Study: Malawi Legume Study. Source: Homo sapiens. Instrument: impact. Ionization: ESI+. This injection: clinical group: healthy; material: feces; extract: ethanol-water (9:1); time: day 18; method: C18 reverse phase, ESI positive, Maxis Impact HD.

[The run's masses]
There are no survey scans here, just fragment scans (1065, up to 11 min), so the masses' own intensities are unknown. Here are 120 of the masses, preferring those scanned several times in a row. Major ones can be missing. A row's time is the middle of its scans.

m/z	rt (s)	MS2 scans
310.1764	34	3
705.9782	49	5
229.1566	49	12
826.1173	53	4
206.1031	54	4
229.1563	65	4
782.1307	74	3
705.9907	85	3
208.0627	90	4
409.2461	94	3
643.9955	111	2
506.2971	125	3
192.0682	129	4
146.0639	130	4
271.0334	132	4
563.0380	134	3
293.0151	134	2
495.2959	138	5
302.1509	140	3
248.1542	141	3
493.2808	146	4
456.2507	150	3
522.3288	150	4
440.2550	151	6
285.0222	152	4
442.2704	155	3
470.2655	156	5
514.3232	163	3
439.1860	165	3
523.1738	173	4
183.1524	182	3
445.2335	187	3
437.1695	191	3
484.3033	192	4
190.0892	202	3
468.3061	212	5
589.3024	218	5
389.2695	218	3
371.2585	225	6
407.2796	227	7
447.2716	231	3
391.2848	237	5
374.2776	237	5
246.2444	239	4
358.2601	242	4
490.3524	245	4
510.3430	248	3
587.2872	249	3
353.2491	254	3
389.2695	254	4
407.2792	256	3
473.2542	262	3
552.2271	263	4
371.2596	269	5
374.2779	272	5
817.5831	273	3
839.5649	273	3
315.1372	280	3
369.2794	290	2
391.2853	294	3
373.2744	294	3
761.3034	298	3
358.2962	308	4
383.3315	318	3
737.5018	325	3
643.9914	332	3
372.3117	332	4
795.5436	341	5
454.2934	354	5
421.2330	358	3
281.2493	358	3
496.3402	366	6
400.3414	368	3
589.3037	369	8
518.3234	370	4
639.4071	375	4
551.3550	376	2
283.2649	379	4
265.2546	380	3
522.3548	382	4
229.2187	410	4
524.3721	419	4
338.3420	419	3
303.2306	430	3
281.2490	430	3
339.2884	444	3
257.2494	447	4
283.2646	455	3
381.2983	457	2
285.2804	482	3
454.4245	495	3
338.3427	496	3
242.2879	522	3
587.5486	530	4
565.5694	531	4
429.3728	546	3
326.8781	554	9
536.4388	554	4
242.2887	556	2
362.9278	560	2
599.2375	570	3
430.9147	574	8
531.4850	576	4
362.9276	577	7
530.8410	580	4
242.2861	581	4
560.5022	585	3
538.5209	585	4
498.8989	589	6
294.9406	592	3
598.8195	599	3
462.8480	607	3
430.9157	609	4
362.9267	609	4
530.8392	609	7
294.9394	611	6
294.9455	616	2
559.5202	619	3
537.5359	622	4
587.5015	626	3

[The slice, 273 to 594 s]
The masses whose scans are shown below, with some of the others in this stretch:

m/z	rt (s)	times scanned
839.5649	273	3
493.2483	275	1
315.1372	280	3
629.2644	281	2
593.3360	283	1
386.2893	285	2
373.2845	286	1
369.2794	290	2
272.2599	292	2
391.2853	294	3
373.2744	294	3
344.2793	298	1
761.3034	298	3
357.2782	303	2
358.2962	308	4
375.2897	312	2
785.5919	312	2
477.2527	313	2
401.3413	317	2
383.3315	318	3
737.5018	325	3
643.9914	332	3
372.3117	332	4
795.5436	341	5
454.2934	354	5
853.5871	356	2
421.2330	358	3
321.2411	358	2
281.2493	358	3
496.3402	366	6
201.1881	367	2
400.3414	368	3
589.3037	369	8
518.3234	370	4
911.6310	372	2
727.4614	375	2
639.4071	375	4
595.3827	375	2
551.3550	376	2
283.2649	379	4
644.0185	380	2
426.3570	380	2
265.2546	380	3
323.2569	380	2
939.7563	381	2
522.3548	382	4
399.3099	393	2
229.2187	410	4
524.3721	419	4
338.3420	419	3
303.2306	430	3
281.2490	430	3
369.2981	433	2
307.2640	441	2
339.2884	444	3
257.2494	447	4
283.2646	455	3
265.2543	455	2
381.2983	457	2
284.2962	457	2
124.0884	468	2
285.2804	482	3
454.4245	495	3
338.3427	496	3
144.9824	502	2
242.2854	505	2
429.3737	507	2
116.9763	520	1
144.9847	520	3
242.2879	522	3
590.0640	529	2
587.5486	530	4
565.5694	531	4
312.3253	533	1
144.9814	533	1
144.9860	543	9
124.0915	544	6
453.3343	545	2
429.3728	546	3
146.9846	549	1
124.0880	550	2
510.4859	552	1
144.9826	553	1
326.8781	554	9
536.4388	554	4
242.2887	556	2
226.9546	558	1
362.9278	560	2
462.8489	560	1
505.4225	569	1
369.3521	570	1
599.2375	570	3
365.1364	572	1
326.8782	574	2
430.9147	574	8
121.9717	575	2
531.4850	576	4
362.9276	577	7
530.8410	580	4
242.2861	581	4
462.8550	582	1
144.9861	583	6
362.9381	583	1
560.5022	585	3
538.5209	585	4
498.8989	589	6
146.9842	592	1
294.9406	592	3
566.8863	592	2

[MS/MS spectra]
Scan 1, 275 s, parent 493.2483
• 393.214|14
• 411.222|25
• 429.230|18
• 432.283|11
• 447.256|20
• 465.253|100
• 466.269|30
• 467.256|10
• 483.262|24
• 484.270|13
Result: Mass differences fit CO to 465.253, CH2O2 + H2O to 429.230.

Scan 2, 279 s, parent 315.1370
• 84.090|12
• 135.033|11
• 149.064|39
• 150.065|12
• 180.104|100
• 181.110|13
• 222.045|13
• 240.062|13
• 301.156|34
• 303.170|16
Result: Best ion formula, uncertain: C17H19N2O4+. A better scan would help confirm this. Some main peaks are unassigned, so the spectrum may be mixed.

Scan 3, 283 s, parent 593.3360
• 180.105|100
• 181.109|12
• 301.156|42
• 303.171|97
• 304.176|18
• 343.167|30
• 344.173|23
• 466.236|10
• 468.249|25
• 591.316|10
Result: Likely formula C33H44N4O6 ([M+H]+, ion C33H45N4O6+). Confidence 0.97. Class: Tetrapyrroles and derivatives.
Peak formulas, by exact mass: 468.249 C26H34N3O5+ | 303.171 C17H23N2O3+ | 301.156 C17H21N2O3+
Candidates for C33H44N4O6 [M+H]+, with the chance of each: Urobilinogen, CCC1=C(C)C(Cc2[nH]c(Cc3[nH]c(CC4NC(=O)C(C)=C4CC)c(C)c3CCC(=O)O)c(CCC(=O)O)c2C)NC1=O: 0.47 | CCC1=C(C)C(Cc2[nH]c(Cc3[nH]c(CC4NC(=O)C(CC)=C4C)c(C)c3CCC(=O)O)c(CCC(=O)O)c2C)NC1=O: 0.14 | something else: 0.39

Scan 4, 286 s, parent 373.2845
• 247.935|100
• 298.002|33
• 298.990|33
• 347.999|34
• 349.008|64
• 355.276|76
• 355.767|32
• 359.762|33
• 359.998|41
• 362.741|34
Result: Best ion formula, uncertain: C23H37N2O2+. Some main peaks are unassigned, so the spectrum may be mixed.

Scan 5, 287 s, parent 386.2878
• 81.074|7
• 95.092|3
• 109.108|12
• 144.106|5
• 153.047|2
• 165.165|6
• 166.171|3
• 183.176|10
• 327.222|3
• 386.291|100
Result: Best ion formula, uncertain: C21H40NO5+. A better scan would help confirm this.

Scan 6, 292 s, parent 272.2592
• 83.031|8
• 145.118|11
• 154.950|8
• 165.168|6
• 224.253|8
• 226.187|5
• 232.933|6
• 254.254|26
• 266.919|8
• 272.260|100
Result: Best ion formula, uncertain: C16H34NO2+.

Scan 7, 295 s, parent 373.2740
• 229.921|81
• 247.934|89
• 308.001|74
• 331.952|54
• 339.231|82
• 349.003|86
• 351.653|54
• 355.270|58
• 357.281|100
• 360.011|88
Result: Best ion formula, uncertain: C24H37O3+. Some main peaks are unassigned, so the spectrum may be mixed.

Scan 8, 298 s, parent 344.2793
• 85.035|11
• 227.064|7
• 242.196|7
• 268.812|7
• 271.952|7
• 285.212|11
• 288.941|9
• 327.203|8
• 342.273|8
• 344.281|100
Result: Best ion formula, uncertain: C19H38NO4+.

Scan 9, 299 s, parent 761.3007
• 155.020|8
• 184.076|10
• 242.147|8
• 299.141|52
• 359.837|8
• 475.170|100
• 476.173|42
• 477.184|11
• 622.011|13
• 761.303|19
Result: Best ion formula, uncertain: C39H45N4O12+. A better scan would help confirm this. Confidence 0.78.
Peak formulas, by exact mass: 761.303 precursor | 184.076 C12H10NO+ | 155.020 C4H3N4O3+
Candidates for C39H44N4O12 [M+H]+, with the chance of each: Bilirubin glucuronide, C=CC1=C(C)C(=Cc2[nH]c(Cc3[nH]c(C=C4NC(=O)C(C)=C4C=C)c(C)c3CCC(=O)O)c(CCC(=O)OC3OC(C(=O)O)C(O)C(O)C3O)c2C)NC1=O: 0.17 | mono(glucosyluronic acid)bilirubin, C=CC1=C(C)C(=Cc2[nH]c(Cc3[nH]c(C=C4NC(=O)C(C)=C4C=C)c(C)c3CCC(=O)OC3OC(C(=O)O)C(O)C(O)C3O)c(CCC(=O)O)c2C)NC1=O: 0.10 | C=CC1=C(C)C(=Cc2[nH]c(Cc3[nH]c(C=C4NC(=O)C(C)=C4C=C)c(C)c3CCC(=O)O)c(CCC(=O)OC3C(O)OC(C(=O)O)C(O)C3O)c2C)NC1=O: 0.05 | something else: 0.68

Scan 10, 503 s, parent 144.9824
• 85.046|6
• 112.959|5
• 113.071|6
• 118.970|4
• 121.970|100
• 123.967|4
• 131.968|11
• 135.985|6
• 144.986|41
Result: Likely inorganic or metal-containing ion. Confidence 0.80.

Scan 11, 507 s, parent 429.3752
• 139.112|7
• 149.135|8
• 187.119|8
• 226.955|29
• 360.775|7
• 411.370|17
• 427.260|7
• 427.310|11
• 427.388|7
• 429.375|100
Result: Best ion formula, uncertain: C29H49O2+. A better scan would help confirm this.

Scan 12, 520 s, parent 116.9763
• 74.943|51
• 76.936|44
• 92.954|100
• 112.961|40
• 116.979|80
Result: Likely inorganic or metal-containing ion. Confidence 0.80.

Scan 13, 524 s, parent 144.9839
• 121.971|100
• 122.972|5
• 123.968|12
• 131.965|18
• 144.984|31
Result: Likely inorganic or metal-containing ion. Confidence 0.80.

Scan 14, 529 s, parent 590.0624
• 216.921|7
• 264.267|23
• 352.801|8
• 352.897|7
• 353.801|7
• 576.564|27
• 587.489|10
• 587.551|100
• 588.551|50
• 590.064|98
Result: Likely inorganic or metal-containing ion. A better scan would help confirm this. Confidence 0.75.

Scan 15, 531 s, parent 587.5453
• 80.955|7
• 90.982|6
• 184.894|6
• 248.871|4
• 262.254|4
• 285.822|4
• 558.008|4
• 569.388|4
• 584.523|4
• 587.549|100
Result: Best ion formula, uncertain: C36H72N2NaO2+. Another ion of the same compound would help confirm this.

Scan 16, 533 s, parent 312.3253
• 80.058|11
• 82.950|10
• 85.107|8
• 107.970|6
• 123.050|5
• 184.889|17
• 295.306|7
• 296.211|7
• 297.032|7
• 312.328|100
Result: Best ion formula, uncertain: C20H42NO+. A better scan would help confirm this.

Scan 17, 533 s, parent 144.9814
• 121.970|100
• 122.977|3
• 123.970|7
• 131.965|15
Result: Likely inorganic or metal-containing ion. Confidence 0.80.

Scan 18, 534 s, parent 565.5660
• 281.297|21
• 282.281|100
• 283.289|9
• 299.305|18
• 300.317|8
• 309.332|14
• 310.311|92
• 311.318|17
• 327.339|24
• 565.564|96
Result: Likely N-[2-(hexadecanoylamino)ethyl]octadecanamide, CCCCCCCCCCCCCCCCCC(=O)NCCNC(=O)CCCCCCCCCCCCCCC or a close isomer (C36H72N2O2, [M+H]+). Confidence 0.71.
Peak formulas, by exact mass: 565.564 precursor | 327.339 C20H43N2O+ | 310.311 C20H40NO+ | 299.305 C18H39N2O+ | 282.281 C18H36NO+ | 281.297 C18H37N2+

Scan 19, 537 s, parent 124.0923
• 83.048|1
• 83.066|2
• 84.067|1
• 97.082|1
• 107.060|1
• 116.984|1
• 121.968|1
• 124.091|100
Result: Mass differences fit HCN to 97.082.

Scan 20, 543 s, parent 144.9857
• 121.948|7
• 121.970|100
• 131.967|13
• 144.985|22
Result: Likely inorganic or metal-containing ion. Confidence 0.80.

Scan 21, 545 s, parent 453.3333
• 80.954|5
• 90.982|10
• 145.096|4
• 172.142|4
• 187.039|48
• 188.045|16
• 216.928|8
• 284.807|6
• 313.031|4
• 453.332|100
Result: Best ion formula, uncertain: C30H45O3+. A better scan would help confirm this. Confidence 0.79.
Peak formulas, by exact mass: 453.332 precursor | 187.039 C11H7O3+

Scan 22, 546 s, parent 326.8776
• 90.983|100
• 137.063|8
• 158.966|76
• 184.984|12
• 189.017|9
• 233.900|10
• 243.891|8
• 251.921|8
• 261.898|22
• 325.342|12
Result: Likely salt cluster ion: C2H4O4Cl2F3Na3K+. A better scan would help confirm this. Confidence 0.94.

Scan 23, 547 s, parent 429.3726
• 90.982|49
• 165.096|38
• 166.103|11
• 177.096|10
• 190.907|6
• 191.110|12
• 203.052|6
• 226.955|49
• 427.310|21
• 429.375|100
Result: Ion formula C29H49O2+; adduct and structure open. A better scan would help confirm this. Some main peaks are unassigned, so the spectrum may be mixed.

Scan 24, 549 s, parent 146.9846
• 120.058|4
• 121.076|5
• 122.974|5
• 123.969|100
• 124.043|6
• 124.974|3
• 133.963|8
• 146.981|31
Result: Likely inorganic or metal-containing ion. Confidence 0.80.

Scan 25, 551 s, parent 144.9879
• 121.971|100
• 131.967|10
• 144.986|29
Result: Likely inorganic or metal-containing ion. Confidence 0.80.

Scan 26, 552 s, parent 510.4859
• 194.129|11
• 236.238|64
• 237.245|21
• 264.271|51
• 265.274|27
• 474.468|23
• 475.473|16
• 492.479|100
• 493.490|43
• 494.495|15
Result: Likely formula C32H63NO3 ([M+H]+, ion C32H64NO3+). Confidence 0.98. Class: Sphingolipids.
Peak formulas, by exact mass: 492.479 C32H62NO2+ (H2O lost) | 474.468 C32H60NO+ (2 H2O lost) | 264.271 C18H34N+ | 236.238 C16H30N+

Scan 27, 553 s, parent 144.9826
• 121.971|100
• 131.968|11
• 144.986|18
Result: Likely inorganic or metal-containing ion. Confidence 0.80.

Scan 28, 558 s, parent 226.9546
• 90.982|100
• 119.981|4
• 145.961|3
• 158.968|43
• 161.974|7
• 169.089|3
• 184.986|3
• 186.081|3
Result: Likely salt cluster ion. Confidence 0.80.

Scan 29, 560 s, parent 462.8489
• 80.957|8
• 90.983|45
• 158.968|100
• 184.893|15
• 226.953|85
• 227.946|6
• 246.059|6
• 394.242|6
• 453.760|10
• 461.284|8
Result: Likely inorganic or metal-containing ion. A better scan would help confirm this. Confidence 0.58.

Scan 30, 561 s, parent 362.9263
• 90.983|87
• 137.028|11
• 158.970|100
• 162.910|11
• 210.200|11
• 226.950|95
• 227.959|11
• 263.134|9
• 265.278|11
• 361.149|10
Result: Likely salt cluster ion. Confidence 0.80.

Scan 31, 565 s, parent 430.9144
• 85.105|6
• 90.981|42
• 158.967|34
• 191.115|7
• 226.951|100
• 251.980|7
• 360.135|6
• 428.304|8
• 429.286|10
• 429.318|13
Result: Likely salt cluster ion. Confidence 0.80.

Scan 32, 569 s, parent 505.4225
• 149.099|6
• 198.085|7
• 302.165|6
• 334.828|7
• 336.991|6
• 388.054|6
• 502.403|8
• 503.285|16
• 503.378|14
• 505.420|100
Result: Ion formula C30H58NaO4+; adduct and structure open. Another ion of the same compound would help confirm this.

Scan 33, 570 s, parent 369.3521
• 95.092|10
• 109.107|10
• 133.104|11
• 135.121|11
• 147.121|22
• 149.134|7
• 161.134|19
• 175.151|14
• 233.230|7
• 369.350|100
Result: Ion formula C27H45+; adduct and structure open.

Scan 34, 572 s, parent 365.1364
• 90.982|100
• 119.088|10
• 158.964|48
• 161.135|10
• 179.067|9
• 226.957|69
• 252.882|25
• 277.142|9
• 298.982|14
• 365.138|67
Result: Best ion formula, uncertain: C20H22NaO5+. A better scan would help confirm this. Some main peaks are unassigned, so the spectrum may be mixed.

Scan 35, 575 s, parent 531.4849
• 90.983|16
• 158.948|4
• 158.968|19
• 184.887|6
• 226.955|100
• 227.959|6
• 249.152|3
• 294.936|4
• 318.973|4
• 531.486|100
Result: Ion formula C32H64N2NaO2+; adduct and structure open. Another ion of the same compound would help confirm this. Some main peaks are unassigned, so the spectrum may be mixed.

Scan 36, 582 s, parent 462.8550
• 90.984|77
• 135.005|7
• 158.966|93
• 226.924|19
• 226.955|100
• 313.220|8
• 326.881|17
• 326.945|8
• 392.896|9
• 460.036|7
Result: Likely inorganic or metal-containing ion. A better scan would help confirm this. Confidence 0.69.

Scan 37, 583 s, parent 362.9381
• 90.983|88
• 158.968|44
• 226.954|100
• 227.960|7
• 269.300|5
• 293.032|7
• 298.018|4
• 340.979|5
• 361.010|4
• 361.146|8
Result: Likely inorganic or metal-containing ion. Confidence 0.80.

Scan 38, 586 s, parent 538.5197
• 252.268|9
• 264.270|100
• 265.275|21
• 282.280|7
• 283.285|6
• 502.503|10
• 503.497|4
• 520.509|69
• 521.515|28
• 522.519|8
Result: [M+H]+ of Cer 18:1;O2/16:0, C34H67NO3 (rule-based lipid annotation). Double-bond positions are not determined.
Peak formulas, by exact mass: 520.509 C34H66NO2+ (H2O lost) | 282.280 C18H36NO+ | 264.270 C18H34N+ | 252.268 C17H34N+

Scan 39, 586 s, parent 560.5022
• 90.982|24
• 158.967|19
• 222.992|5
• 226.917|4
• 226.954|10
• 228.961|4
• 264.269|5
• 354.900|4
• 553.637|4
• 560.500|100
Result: Appears at about the same time as scan 38, and together they fit one molecule, C34H67NO3, as [M+H]+ there and [M+Na]+ here. From this scan alone: Best ion formula, uncertain: C36H66NO3+. A better scan would help confirm this.

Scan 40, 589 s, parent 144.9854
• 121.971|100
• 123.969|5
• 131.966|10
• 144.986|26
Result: Best ion formula, uncertain: C5H2N2NaS+. Some main peaks are unassigned, so the spectrum may be mixed.

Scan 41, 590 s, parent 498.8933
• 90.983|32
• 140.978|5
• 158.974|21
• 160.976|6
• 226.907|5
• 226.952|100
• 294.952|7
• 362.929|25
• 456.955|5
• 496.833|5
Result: Likely inorganic or metal-containing ion. A better scan would help confirm this. Confidence 0.75.

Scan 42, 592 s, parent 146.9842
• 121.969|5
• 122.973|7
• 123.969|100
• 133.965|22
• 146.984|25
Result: Likely inorganic or metal-containing ion. Confidence 0.80.

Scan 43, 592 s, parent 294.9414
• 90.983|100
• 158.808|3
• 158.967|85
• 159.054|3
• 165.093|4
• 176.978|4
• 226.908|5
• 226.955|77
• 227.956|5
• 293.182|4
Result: Likely salt cluster ion. Confidence 0.80.

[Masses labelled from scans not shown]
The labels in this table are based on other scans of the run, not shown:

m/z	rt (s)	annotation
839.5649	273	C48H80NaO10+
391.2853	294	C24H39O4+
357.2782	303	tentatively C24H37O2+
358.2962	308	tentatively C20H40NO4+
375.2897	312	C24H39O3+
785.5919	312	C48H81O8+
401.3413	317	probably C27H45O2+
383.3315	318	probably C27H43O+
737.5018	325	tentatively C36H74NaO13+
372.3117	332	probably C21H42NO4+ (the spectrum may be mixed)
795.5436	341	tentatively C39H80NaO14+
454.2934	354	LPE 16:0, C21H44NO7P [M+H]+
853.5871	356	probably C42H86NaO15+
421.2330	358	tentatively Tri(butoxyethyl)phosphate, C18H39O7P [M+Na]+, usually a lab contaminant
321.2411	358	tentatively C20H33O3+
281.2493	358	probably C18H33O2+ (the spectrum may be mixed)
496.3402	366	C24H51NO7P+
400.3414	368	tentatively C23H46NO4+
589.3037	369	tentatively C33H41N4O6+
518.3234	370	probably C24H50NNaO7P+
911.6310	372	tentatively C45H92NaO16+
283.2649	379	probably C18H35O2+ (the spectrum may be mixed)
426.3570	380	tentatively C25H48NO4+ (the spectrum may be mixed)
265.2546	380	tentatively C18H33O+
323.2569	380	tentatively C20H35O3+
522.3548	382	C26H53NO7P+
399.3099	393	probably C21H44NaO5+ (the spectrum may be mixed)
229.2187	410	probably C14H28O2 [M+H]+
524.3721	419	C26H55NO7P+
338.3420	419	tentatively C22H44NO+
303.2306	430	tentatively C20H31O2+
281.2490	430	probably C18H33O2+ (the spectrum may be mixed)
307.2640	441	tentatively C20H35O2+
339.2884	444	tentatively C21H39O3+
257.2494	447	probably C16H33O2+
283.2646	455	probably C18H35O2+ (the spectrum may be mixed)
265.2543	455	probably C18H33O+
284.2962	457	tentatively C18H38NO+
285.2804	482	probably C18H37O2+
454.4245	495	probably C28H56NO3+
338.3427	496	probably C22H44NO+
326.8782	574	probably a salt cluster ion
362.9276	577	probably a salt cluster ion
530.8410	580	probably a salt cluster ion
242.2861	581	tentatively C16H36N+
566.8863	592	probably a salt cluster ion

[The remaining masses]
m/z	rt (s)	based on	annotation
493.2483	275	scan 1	not assigned
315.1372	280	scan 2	tentatively C17H19N2O4+ (the spectrum may be mixed)
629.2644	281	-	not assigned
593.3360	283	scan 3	probably C33H44N4O6 [M+H]+
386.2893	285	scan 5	tentatively C21H40NO5+
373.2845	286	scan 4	tentatively C23H37N2O2+ (the spectrum may be mixed)
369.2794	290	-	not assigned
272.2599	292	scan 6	tentatively C16H34NO2+
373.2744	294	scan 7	tentatively C24H37O3+ (the spectrum may be mixed)
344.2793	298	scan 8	tentatively C19H38NO4+
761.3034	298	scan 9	tentatively C39H45N4O12+
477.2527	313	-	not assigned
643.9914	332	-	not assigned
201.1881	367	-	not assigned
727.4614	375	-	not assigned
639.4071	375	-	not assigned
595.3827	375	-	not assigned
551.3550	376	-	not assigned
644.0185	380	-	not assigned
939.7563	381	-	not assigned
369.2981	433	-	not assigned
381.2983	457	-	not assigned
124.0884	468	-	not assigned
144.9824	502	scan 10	probably an inorganic or metal-containing ion
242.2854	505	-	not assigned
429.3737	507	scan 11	tentatively C29H49O2+
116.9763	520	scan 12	probably an inorganic or metal-containing ion
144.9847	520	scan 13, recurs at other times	probably an inorganic or metal-containing ion (perhaps background, or a peak's tail)
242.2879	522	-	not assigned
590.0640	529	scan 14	probably an inorganic or metal-containing ion
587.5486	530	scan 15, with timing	probably [M+Na]+ of the molecule that gives 565.5694 (likely N-[2-(hexadecanoylamino)ethyl]octadecanamide or an isomer), usually a lab contaminant
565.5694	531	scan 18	likely N-[2-(hexadecanoylamino)ethyl]octadecanamide or an isomer, C36H72N2O2 [M+H]+, usually a lab contaminant
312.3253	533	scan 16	tentatively C20H42NO+
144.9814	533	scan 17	probably an inorganic or metal-containing ion
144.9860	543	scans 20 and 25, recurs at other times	probably an inorganic or metal-containing ion (perhaps background, or a peak's tail)
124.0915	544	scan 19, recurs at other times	not assigned (perhaps background, or a peak's tail)
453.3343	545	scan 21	tentatively C30H45O3+
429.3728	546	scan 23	probably C29H49O2+ (the spectrum may be mixed)
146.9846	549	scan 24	probably an inorganic or metal-containing ion
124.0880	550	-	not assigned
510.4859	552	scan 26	probably C32H63NO3 [M+H]+
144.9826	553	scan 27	probably an inorganic or metal-containing ion
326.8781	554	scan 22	probably a salt cluster ion
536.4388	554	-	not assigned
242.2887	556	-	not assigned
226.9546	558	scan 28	probably a salt cluster ion
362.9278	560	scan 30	probably a salt cluster ion
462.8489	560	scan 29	probably an inorganic or metal-containing ion
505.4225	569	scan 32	probably C30H58NaO4+
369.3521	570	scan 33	probably C27H45+
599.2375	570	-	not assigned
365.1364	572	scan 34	tentatively C20H22NaO5+ (the spectrum may be mixed)
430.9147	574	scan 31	probably a salt cluster ion
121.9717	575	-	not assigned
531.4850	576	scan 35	probably C32H64N2NaO2+ (the spectrum may be mixed)
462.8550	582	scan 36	probably an inorganic or metal-containing ion
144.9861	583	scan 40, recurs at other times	tentatively C5H2N2NaS+ (the spectrum may be mixed) (perhaps background, or a peak's tail)
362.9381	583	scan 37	probably an inorganic or metal-containing ion
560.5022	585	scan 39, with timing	tentatively C36H66NO3+, though it may just be [M+Na]+ of the molecule that gives 538.5209 (Cer 18:1;O2/16:0)
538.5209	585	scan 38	Cer 18:1;O2/16:0, C34H67NO3 [M+H]+
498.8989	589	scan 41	probably an inorganic or metal-containing ion
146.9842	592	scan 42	probably an inorganic or metal-containing ion
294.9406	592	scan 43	probably a salt cluster ion

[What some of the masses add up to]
- At 531 s, 2 masses probably come from one molecule, likely N-[2-(hexadecanoylamino)ethyl]octadecanamide or an isomer (C36H72N2O2), usually a lab contaminant: 565.5694 [M+H]+ and 587.5486 [M+Na]+.